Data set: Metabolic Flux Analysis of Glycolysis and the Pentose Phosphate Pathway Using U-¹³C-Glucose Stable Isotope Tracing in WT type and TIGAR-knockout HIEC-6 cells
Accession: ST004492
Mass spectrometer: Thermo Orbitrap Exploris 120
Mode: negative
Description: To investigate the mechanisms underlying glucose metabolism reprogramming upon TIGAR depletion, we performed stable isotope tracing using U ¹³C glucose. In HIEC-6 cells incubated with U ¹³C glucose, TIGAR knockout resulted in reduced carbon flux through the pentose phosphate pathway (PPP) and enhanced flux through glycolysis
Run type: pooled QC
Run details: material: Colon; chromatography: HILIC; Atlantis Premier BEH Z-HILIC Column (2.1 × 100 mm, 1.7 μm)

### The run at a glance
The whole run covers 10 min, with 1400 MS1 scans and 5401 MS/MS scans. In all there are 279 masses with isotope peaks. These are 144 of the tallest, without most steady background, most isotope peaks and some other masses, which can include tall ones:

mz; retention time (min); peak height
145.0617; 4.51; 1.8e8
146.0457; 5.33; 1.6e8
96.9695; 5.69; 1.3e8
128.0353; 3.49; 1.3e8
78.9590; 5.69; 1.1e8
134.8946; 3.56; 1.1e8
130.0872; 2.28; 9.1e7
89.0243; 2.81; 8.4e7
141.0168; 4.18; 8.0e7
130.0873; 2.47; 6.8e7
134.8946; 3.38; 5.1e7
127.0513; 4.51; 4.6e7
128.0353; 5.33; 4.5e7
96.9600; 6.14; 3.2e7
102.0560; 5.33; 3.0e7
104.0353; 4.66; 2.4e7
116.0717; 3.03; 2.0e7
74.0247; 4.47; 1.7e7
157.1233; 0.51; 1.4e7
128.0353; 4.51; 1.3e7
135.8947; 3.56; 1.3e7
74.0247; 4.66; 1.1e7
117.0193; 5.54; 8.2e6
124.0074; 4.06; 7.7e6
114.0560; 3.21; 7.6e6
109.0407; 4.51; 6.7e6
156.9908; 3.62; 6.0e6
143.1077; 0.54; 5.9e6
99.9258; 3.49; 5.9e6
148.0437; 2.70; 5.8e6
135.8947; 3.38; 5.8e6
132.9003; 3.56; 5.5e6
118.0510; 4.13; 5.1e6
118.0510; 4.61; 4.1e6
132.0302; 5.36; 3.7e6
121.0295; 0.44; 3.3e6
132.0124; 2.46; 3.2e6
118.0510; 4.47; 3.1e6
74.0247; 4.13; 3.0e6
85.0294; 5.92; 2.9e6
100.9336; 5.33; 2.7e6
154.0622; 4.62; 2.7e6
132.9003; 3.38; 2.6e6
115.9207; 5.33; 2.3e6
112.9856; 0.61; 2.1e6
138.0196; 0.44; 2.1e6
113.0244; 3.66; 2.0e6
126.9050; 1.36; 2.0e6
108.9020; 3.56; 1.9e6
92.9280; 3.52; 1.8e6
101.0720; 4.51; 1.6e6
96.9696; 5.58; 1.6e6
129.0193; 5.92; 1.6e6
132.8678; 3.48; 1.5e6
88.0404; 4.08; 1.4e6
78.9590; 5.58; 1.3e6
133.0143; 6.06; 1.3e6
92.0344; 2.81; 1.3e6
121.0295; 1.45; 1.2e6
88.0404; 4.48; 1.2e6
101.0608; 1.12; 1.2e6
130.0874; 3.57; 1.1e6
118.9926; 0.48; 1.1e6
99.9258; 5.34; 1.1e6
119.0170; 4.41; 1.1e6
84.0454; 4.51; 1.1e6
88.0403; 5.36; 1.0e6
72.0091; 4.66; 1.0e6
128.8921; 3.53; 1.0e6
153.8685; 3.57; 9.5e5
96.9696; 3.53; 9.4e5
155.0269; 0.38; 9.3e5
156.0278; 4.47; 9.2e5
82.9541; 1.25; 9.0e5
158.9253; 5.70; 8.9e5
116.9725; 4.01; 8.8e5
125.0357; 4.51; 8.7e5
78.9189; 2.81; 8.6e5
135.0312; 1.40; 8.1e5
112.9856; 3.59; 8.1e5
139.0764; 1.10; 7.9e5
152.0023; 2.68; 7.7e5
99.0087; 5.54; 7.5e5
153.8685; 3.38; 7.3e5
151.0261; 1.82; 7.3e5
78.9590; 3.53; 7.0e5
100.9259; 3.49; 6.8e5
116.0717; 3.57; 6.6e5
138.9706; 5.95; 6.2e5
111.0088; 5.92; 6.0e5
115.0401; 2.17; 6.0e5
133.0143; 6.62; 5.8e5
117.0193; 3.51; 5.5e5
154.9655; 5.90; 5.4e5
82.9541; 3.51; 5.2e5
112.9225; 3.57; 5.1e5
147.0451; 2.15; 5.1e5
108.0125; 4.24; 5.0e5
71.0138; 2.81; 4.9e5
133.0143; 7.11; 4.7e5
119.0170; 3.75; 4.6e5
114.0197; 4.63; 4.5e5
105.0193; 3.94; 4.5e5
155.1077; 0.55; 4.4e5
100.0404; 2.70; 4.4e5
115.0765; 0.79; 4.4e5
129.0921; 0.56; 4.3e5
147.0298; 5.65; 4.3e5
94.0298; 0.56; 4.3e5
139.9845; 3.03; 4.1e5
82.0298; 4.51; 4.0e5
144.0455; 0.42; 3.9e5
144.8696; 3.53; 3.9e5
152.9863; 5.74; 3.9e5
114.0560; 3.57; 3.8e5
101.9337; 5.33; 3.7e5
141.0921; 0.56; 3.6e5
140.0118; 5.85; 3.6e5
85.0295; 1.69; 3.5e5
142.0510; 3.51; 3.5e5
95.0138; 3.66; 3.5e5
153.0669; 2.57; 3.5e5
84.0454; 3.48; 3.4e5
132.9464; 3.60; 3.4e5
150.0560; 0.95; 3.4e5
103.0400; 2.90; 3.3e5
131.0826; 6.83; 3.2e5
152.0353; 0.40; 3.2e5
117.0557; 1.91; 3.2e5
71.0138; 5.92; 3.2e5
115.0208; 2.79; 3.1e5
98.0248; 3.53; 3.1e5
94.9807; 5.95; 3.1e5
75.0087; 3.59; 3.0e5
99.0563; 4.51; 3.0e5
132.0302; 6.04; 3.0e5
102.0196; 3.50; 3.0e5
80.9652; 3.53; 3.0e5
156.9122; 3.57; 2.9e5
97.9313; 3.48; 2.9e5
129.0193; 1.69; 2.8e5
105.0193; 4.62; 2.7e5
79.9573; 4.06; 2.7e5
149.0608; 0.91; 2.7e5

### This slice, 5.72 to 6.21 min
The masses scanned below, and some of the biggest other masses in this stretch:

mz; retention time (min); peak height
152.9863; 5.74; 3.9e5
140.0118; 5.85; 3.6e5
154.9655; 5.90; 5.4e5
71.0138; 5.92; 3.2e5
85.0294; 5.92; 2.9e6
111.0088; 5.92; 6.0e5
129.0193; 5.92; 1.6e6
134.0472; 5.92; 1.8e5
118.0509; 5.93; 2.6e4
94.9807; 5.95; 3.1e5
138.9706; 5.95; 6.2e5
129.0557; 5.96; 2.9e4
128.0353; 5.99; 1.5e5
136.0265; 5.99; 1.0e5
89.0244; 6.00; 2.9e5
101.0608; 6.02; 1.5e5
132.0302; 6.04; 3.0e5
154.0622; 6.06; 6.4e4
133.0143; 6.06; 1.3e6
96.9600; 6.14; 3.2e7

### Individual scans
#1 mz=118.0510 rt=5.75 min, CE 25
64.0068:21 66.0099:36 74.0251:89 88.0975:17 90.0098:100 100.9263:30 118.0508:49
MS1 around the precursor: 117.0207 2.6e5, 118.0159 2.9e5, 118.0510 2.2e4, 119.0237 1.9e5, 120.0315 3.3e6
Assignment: Composition C4H8NO3-; not identified further. The spectrum may be mixed.

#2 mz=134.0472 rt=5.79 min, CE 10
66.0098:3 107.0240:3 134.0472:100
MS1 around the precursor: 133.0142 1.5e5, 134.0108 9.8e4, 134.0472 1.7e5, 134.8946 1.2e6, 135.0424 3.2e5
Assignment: Composition C5H4N5-; not identified further. Estimated probability 1.00.

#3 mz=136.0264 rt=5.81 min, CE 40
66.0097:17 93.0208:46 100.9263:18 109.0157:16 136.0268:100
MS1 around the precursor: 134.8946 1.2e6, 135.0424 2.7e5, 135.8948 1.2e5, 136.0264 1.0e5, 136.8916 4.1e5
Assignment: Ion C4H2N5O-, likely [M-H]- of C4H3N5O; structure open. Estimated probability 0.99.

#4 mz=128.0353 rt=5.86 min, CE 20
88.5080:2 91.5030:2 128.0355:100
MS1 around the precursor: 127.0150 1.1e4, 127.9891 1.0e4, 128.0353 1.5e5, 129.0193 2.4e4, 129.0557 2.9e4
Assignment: Composition C5H6NO3-; not identified further. This scan alone may not settle the call.

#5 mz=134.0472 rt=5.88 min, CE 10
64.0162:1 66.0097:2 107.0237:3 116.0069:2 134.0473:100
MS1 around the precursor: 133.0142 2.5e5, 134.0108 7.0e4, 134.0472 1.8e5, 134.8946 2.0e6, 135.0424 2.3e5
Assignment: Composition C5H4N5-; not identified further. Estimated probability 1.00.

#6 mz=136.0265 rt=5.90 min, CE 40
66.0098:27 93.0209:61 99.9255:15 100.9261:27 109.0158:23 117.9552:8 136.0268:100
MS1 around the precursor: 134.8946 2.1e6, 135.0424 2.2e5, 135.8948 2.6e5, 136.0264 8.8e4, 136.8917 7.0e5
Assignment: Ion C4H2N5O-, likely [M-H]- of C4H3N5O; structure open. Estimated probability 0.99.

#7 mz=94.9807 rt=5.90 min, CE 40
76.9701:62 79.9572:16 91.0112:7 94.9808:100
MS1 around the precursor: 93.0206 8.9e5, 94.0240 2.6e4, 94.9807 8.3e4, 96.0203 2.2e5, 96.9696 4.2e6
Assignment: Ion CH3O3S-, likely [M-H]- of CH4O3S; structure open. Estimated probability 0.83.
Peak formulas, by exact mass: m/z 94.9808 CH3O3S- (precursor); m/z 76.9701 CHO2S- (loss of H2O)
Candidates for CH4O3S [M-H]-, with the chance of each: Methanesulfonic acid, CS(=O)(=O)O 35%; C=S(=O)(O)O 6%; methanesulfinoperoxoic acid, CS(=O)OO 4%; other 55%

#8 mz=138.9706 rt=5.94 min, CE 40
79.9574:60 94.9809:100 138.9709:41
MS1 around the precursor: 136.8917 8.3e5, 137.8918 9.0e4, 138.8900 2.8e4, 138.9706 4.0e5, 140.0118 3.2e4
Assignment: Likely Sulfoacetic acid, O=C(O)CS(=O)(=O)O (C2H4O5S, [M-H]-). Estimated probability 0.76. Likely class: Organic sulfonic acids and derivatives.
Peak formulas, by exact mass: m/z 138.9709 C2H3O5S- (precursor); m/z 94.9809 CH3O3S- (loss of CO2)
Candidates for C2H4O5S [M-H]-, with the chance of each: Sulfoacetic acid, O=C(O)CS(=O)(=O)O 76%; carboxy methanesulfonate, CS(=O)(=O)OC(=O)O 4%; other 20%

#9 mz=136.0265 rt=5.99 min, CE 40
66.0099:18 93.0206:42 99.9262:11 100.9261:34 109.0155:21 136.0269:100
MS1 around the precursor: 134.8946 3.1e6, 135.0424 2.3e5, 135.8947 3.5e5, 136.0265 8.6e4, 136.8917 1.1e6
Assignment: Ion C4H2N5O-, likely [M-H]- of C4H3N5O; structure open. Estimated probability 0.99.

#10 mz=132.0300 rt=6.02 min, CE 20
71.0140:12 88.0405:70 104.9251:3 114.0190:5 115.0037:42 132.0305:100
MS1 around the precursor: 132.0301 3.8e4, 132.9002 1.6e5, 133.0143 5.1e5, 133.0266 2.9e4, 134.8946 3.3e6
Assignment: Likely Aspartic acid, NC(CC(=O)O)C(=O)O (C4H7NO4, [M-H]-). This scan alone may not settle the call. Estimated probability 0.87.
Peak formulas, by exact mass: m/z 132.0305 C4H6NO4- (precursor); m/z 115.0037 C4H3O4- (loss of NH3); m/z 114.0190 C4H4NO3- (loss of H2O); m/z 88.0405 C3H6NO2- (loss of CO2); m/z 71.0140 C3H3O2- (loss of CH3NO2)
Candidates for C4H7NO4 [M-H]-, with the chance of each: Aspartic acid, NC(CC(=O)O)C(=O)O 87%; other 13%

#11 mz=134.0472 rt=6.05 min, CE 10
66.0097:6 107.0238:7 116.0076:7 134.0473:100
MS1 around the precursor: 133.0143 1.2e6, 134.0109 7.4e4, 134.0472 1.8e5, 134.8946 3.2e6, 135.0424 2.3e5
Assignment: Composition C5H4N5-; not identified further. Estimated probability 1.00.

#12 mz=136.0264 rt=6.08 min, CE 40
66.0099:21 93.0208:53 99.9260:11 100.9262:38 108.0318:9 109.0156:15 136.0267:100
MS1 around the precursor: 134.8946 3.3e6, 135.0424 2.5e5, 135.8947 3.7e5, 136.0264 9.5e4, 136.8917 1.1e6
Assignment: Ion C4H2N5O-, likely [M-H]- of C4H3N5O; structure open. Estimated probability 0.99.

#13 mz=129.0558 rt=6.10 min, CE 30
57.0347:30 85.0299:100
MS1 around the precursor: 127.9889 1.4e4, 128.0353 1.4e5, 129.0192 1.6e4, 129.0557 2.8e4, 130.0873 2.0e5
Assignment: Composition C6H9O3-; not identified further. This scan alone may not settle the call. Estimated probability 0.98. The spectrum may be mixed.
Peak formulas, by exact mass: m/z 85.0299 C4H5O2- (loss of C2H4O); m/z 57.0347 C3H5O- (loss of C3H4O2)

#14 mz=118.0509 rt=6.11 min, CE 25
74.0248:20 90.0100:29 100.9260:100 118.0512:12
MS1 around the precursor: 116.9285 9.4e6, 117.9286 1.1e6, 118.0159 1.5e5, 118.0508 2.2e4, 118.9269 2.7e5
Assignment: Composition C4H8NO3-; not identified further. The spectrum may be mixed.

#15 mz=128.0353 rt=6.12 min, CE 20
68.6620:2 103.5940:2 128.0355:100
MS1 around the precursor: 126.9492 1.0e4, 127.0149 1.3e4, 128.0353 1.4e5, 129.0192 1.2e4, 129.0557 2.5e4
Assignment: Composition C5H6NO3-; not identified further. This scan alone may not settle the call.

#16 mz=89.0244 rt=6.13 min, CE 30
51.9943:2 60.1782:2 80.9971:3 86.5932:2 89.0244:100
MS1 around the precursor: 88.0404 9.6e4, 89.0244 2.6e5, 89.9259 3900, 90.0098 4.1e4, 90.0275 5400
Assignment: Best ion formula, uncertain: C3H5O3-. This ion alone may not settle the call.

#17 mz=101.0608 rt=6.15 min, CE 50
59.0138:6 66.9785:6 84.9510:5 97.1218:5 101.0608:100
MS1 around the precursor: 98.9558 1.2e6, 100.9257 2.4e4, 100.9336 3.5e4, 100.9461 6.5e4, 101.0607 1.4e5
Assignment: Ion C5H9O2-, likely [M-H]- of C5H10O2; structure open. The spectrum may be mixed.

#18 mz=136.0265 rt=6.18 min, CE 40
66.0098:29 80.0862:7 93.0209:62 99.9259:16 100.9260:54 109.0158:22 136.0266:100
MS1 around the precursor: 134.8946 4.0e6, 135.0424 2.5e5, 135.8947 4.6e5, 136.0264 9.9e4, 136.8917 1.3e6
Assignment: Ion C4H2N5O-, likely [M-H]- of C4H3N5O; structure open. Estimated probability 0.99.

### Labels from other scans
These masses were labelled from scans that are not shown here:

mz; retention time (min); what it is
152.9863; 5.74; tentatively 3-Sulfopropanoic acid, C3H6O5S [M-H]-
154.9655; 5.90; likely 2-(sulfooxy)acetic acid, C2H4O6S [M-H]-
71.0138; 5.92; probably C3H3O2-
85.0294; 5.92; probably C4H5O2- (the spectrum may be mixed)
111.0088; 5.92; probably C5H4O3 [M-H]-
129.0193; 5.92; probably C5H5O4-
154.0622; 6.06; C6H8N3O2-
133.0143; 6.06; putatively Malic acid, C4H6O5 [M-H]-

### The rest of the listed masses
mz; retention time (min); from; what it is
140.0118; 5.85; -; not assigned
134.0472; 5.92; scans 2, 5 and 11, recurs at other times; C5H4N5- (perhaps background, or a peak's tail)
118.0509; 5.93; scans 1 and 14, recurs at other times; probably C4H8NO3- (the spectrum may be mixed) (perhaps background, or a peak's tail)
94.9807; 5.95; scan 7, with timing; CH3O3S-, probably an in-source fragment of the molecule that gives 138.9706 (likely Sulfoacetic acid)
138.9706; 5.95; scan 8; likely Sulfoacetic acid, C2H4O5S [M-H]-
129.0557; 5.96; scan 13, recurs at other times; probably C6H9O3- (the spectrum may be mixed) (perhaps background, or a peak's tail)
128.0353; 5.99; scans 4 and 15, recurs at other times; probably C5H6NO3- (perhaps background, or a peak's tail)
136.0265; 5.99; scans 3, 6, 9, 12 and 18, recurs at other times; probably C4H3N5O [M-H]- (perhaps background, or a peak's tail)
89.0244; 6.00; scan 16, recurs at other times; tentatively C3H5O3- (perhaps background, or a peak's tail)
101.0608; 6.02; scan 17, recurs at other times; probably C5H10O2 [M-H]- (the spectrum may be mixed) (perhaps background, or a peak's tail)
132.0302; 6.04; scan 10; likely Aspartic acid, C4H7NO4 [M-H]-
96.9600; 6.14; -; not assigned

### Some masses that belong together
- At 5.95 min, 2 masses probably come from one molecule, likely Sulfoacetic acid (C2H4O5S): 138.9706 [M-H]- and 94.9807 fragment.